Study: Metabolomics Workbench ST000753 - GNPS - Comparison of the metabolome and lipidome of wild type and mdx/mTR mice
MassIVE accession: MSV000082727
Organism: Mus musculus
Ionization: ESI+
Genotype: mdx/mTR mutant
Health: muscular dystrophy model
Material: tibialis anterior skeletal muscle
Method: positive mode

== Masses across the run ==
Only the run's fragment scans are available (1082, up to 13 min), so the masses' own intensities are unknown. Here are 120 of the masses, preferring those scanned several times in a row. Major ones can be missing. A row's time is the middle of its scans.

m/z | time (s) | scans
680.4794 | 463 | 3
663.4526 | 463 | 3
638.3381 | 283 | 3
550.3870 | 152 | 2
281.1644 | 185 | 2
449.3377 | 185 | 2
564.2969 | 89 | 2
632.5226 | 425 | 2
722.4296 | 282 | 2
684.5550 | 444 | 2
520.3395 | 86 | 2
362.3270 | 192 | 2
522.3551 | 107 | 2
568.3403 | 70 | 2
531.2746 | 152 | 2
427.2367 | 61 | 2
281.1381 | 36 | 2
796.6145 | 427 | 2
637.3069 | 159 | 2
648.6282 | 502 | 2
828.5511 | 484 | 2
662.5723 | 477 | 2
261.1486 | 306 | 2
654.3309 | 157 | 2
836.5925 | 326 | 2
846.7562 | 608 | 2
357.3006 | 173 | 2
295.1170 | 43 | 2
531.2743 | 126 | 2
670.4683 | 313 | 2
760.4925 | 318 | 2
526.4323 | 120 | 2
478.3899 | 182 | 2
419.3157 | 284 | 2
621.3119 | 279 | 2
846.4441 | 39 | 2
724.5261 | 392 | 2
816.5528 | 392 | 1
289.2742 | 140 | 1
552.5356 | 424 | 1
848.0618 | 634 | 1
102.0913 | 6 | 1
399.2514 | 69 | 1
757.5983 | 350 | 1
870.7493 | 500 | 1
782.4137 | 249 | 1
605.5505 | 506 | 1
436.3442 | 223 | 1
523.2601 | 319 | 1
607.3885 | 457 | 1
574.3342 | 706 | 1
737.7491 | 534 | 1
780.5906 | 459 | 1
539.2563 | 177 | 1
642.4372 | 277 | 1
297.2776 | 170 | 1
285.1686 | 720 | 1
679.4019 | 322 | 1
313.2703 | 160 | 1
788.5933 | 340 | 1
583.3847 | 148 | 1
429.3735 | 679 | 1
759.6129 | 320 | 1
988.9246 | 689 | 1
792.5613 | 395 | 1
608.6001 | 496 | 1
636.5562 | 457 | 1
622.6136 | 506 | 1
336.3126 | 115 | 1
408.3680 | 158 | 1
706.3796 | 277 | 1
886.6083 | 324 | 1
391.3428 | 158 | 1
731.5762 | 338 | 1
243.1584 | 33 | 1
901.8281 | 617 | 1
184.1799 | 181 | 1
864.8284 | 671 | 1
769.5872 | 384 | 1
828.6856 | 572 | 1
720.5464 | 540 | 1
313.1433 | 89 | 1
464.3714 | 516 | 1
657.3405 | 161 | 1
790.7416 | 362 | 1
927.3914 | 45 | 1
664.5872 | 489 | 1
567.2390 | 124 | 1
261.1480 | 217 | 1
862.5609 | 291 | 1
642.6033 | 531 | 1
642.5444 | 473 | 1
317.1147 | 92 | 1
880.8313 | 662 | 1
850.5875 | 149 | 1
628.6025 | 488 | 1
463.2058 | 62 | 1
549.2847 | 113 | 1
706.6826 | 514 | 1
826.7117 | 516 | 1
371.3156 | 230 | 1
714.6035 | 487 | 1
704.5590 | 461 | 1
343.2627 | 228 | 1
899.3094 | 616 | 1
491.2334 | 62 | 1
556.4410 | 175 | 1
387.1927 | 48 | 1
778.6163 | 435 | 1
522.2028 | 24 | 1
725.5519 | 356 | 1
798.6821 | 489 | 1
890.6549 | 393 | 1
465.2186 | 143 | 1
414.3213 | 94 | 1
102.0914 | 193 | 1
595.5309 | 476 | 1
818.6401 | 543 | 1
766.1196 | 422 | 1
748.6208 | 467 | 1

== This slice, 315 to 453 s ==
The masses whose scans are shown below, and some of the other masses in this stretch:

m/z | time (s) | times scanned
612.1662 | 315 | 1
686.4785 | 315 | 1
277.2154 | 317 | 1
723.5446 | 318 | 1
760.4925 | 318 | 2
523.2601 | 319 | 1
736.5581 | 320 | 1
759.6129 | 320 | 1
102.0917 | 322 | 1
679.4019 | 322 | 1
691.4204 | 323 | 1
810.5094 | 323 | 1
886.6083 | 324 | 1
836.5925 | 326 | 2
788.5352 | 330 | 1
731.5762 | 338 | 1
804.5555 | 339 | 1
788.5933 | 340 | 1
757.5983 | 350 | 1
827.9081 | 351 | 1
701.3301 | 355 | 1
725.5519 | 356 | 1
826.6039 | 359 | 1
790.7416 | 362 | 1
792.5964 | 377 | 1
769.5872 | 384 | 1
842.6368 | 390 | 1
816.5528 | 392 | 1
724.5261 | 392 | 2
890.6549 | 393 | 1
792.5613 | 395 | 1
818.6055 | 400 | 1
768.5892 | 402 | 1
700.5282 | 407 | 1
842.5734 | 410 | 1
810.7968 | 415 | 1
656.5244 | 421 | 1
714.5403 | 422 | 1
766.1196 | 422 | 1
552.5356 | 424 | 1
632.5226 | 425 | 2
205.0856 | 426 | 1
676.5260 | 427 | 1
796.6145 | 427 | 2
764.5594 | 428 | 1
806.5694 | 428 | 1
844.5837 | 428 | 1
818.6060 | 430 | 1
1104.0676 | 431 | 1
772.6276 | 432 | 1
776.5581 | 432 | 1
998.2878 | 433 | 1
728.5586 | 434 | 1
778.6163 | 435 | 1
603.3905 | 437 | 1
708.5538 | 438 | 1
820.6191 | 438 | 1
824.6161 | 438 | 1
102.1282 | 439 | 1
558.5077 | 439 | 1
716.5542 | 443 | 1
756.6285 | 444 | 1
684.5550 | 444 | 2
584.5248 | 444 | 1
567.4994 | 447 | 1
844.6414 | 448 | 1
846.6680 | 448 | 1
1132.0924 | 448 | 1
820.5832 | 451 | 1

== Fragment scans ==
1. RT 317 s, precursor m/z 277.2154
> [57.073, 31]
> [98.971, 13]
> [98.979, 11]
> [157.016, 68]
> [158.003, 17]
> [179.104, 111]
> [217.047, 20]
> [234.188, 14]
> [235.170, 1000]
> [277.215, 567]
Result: Formula candidates: C18H29O2+, score 0.38. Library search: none.

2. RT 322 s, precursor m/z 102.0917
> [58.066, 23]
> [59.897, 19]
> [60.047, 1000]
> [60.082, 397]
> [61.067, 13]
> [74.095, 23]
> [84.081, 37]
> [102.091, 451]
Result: Best ion formula, uncertain: C5H12NO+.

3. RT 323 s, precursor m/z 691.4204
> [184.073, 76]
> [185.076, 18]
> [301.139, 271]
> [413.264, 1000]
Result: Likely formula C40H60O8 ([M+Na]+, ion C40H60NaO8+). Confidence 0.75.
Assigned peaks:
  413.264 C24H38NaO4+

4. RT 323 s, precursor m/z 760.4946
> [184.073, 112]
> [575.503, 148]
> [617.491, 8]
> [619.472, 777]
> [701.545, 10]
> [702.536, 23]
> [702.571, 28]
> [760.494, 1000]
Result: Best ion formula, uncertain: C43H71NO8P+. Confidence 0.87. Likely class: Glycerophospholipids.
Assigned peaks:
  760.494 precursor
  619.472 C41H63O4+
  575.503 C37H67O4+
  184.073 C5H15NO4P+

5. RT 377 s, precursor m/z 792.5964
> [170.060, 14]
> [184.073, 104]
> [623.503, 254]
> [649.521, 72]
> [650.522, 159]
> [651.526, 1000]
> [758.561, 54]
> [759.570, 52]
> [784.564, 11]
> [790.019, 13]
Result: Likely formula C46H82NO7P ([M+H]+, ion C46H83NO7P+). Confidence 0.80. Likely class: Glycerophospholipids.
Assigned peaks:
  184.073 C5H15NO4P+

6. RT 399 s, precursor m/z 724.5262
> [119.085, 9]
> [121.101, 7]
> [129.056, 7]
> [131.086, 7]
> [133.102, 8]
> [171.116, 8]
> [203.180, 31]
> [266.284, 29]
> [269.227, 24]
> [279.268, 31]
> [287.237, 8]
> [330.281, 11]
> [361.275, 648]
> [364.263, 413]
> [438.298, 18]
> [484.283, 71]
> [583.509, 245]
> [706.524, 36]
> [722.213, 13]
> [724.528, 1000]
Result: Tentatively the lipid PE O-36:5 (C41H74NO7P, [M+H]+). Confidence 0.59.
Assigned peaks:
  724.528 precursor
  583.509 C39H67O3+
  484.283 C25H43NO6P+
  361.275 C23H37O3+
  279.268 C19H35O+
  266.284 C18H36N+
  203.180 C15H23+

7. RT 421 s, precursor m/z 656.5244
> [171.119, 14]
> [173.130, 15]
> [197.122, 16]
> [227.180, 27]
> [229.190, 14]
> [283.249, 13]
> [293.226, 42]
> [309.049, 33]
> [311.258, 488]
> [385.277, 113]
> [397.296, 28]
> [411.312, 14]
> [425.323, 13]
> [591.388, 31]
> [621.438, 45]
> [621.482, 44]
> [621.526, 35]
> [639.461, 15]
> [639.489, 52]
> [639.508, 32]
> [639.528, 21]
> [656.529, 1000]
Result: Best ion formula, uncertain: C41H70NO5+.
Assigned peaks:
  656.529 precursor
  397.296 C23H41O5+
  311.258 C19H35O3+
  293.226 C22H29+
  227.180 C17H23+

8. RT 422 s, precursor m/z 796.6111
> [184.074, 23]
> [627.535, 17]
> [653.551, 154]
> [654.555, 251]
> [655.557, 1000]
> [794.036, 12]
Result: Best ion formula, uncertain: C42H87NO10P+. This scan alone may not settle the call.

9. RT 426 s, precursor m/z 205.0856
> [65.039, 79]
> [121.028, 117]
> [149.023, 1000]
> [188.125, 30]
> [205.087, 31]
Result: [M+H-H2O]+ of C12H14O4; probably Monobutyl phthalate, CCCCOC(=O)c1ccccc1C(=O)O or a near isomer. Confidence 0.86.
Assigned peaks:
  205.087 precursor
  149.023 C8H5O3+ (C4H8 lost)
  121.028 C7H5O2+ (C5H8O lost)
  65.039 C5H5+
Candidates for C12H14O4 [M+H-H2O]+, with the chance of each:
  Monobutyl phthalate, CCCCOC(=O)c1ccccc1C(=O)O, p=0.41
  none of these, p=0.59

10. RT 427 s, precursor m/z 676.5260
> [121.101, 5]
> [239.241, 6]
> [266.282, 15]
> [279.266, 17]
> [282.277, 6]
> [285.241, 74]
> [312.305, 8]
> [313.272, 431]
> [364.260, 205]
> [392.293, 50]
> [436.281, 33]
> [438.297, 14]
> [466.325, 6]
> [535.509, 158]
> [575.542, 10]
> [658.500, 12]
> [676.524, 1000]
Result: Tentatively the lipid PE O-32:1 (C37H74NO7P, [M+H]+). Confidence 0.62.
Assigned peaks:
  676.524 precursor
  535.509 C35H67O3+
  436.281 C21H43NO6P+
  392.293 C20H43NO4P+
  364.260 C18H39NO4P+
  285.241 C17H33O3+

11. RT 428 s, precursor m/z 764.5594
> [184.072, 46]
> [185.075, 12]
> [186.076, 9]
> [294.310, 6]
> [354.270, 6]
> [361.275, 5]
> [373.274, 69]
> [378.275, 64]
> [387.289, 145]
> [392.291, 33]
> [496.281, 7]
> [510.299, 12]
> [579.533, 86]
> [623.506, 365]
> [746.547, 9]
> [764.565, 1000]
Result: No formula scored well. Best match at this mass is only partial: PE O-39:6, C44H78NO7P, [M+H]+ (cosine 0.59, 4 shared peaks).

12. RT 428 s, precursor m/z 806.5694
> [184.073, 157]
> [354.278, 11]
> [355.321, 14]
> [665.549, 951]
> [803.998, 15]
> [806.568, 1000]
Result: Ion formula C46H81NO8P+; adduct and structure open.

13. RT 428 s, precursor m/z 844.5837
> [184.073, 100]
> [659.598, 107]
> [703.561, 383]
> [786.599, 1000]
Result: Best ion formula, uncertain: C49H83NO8P+.

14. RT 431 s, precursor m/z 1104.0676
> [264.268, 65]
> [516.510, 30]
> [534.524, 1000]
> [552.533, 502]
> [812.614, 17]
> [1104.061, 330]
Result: Best ion formula, uncertain: C70H139N2O6+. Some main peaks are unassigned, so the spectrum may be mixed.

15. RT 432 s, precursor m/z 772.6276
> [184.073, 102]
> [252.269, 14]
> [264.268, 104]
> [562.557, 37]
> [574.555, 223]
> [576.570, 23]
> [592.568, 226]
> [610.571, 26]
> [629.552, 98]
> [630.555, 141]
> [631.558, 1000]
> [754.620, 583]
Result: Ion formula C44H86NO9+; adduct and structure open. Confidence 1.00. Likely class: Fatty Acyls.
Assigned peaks:
  754.620 C44H84NO8+ (H2O lost)
  629.552 C41H73O4+
  592.568 C38H74NO3+
  574.555 C38H72NO2+
  264.268 C18H34N+

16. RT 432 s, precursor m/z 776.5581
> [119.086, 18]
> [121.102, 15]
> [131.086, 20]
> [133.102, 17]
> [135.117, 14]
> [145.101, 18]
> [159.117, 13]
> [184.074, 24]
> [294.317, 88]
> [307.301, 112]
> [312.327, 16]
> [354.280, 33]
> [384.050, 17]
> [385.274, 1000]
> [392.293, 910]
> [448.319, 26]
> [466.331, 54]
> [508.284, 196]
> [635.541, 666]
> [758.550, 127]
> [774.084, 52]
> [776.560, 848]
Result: Tentatively the lipid PE O-40:7 (C45H78NO7P, [M+H]+). Confidence 0.51.
Assigned peaks:
  776.560 precursor
  758.550 C45H77NO6P+ (H2O lost)
  635.541 C43H71O3+
  508.284 C27H43NO6P+
  385.274 C25H37O3+
  307.301 C21H39O+
  294.317 C20H40N+

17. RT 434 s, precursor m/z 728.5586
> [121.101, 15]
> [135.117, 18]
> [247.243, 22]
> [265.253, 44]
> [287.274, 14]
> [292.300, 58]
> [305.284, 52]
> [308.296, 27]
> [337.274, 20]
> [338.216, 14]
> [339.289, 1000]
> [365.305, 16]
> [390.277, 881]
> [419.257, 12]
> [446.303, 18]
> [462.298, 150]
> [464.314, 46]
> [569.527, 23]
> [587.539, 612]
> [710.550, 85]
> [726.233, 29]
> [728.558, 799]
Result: Tentatively the lipid PE O-36:3 (C41H78NO7P, [M+H]+). Confidence 0.55.
Assigned peaks:
  728.558 precursor
  710.550 C41H77NO6P+ (H2O lost)
  587.539 C39H71O3+
  464.314 C23H47NO6P+
  462.298 C23H45NO6P+
  390.277 C20H41NO4P+
  339.289 C21H39O3+
  305.284 C21H37O+
  292.300 C20H38N+
  265.253 C18H33O+

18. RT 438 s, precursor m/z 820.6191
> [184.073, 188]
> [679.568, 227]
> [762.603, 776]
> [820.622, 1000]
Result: Best ion formula, uncertain: C48H87NO7P+.

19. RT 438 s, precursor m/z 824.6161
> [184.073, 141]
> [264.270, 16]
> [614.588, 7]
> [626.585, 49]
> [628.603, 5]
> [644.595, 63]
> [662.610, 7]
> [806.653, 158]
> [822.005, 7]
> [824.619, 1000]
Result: Best ion formula, uncertain: C47H87NO8P+.

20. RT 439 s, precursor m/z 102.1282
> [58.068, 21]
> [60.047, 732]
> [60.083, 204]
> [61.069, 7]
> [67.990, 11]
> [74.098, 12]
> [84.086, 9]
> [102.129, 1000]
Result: Best ion formula, uncertain: C6H16N+.

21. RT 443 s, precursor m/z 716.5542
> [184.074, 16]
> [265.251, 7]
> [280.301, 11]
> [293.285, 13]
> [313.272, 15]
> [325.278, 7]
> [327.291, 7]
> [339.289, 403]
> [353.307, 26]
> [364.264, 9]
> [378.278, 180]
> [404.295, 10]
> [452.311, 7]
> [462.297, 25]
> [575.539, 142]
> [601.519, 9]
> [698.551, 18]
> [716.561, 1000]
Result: Best ion formula, uncertain: C40H79NO7P+. Confidence 0.54.
Assigned peaks:
  716.561 precursor
  698.551 C40H77NO6P+ (H2O lost)
  575.539 C38H71O3+
  462.297 C23H45NO6P+
  353.307 C22H41O3+
  339.289 C21H39O3+
  184.074 C5H15NO4P+

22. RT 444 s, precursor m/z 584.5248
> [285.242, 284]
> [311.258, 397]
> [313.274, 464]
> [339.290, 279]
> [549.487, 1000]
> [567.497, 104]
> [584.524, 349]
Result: diacylglycerol; DG 32:1; C35H66O5; [M+NH4]+. Only the total of carbons and double bonds is known.
Assigned peaks:
  584.524 precursor
  567.497 C35H67O5+ (NH3 lost)
  549.487 C35H65O4+ (H2O + NH3 lost)
  339.290 C21H39O3+
  313.274 C19H37O3+
  311.258 C19H35O3+
  285.242 C17H33O3+

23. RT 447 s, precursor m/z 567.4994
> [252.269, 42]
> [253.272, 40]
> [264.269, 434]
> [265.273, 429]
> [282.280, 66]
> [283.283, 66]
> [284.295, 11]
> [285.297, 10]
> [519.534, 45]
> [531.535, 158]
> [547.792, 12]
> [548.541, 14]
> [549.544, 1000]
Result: Comes out with scan 22, and the two masses fit one molecule, C35H66O5, as [M+NH4]+ there and [M+H]+ here. So this ion is probably C35H67O5+.

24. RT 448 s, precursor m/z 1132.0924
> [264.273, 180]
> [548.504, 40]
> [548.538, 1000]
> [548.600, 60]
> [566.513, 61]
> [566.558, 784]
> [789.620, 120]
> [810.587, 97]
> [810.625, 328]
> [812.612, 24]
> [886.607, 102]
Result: Best ion formula, uncertain: C72H143N2O6+. Some main peaks are unassigned, so the spectrum may be mixed.

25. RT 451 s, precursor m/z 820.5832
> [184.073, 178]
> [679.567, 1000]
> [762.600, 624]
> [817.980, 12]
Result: Best ion formula, uncertain: C47H83NO8P+. Confidence 0.88.
Assigned peaks:
  679.567 C45H75O4+
  184.073 C5H15NO4P+

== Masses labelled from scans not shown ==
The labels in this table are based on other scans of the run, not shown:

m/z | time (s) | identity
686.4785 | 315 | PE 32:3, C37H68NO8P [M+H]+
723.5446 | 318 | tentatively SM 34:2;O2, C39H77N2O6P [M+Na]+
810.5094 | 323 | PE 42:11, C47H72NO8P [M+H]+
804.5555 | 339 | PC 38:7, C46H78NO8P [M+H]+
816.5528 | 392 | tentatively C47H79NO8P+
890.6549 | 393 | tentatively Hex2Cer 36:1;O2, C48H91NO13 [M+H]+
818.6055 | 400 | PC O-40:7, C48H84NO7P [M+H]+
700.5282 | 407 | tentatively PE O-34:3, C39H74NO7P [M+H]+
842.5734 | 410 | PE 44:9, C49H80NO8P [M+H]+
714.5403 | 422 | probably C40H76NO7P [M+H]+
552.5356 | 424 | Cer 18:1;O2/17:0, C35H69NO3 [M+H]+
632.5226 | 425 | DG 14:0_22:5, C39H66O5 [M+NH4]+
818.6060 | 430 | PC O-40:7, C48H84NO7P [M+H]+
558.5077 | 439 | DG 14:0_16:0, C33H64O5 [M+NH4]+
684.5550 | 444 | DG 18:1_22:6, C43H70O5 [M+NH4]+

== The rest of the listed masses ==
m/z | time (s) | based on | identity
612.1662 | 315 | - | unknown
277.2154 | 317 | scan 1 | unknown
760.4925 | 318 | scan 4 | tentatively C43H71NO8P+
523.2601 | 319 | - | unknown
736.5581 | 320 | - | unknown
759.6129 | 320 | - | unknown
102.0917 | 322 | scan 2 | tentatively C5H12NO+
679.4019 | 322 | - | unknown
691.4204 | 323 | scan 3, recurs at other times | probably C40H60O8 [M+Na]+ (perhaps background, or a peak's tail)
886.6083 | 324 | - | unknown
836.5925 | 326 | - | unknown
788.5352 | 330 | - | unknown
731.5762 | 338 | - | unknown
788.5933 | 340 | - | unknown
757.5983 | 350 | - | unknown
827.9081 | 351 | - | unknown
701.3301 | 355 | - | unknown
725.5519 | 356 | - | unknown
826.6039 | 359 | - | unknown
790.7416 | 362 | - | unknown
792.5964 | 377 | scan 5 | probably C46H82NO7P [M+H]+
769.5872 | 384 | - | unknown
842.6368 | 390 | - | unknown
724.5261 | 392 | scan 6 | tentatively PE O-36:5, C41H74NO7P [M+H]+
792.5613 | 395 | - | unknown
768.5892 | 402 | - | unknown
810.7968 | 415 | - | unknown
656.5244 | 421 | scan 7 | tentatively C41H70NO5+
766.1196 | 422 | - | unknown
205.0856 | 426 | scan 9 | likely Monobutyl phthalate or an isomer, C12H14O4 [M+H-H2O]+, usually a lab contaminant
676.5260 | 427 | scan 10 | tentatively PE O-32:1, C37H74NO7P [M+H]+
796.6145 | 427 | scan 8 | tentatively C42H87NO10P+
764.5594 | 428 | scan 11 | unknown
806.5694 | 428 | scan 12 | probably C46H81NO8P+
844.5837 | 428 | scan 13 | tentatively C49H83NO8P+
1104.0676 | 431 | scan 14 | tentatively C70H139N2O6+ (the spectrum may be mixed)
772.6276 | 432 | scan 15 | C44H86NO9+
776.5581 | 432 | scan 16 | tentatively PE O-40:7, C45H78NO7P [M+H]+
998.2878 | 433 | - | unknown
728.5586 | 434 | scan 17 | tentatively PE O-36:3, C41H78NO7P [M+H]+
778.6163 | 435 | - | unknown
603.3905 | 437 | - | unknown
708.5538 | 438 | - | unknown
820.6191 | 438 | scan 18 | tentatively C48H87NO7P+
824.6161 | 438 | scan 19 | tentatively C47H87NO8P+
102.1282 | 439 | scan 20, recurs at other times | tentatively C6H16N+ (perhaps background, or a peak's tail)
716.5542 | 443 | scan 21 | tentatively C40H79NO7P+
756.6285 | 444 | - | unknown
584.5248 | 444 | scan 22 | DG 32:1, C35H66O5 [M+NH4]+
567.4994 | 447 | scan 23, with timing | probably [M+H]+ of the molecule that gives 584.5248 (DG 32:1)
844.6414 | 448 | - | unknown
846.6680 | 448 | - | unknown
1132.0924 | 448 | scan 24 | tentatively C72H143N2O6+ (the spectrum may be mixed)
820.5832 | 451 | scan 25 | tentatively C47H83NO8P+

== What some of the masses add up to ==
- At 444 s, 2 masses probably come from one molecule, DG 32:1 (C35H66O5): 584.5248 [M+NH4]+ and 567.4994 [M+H]+.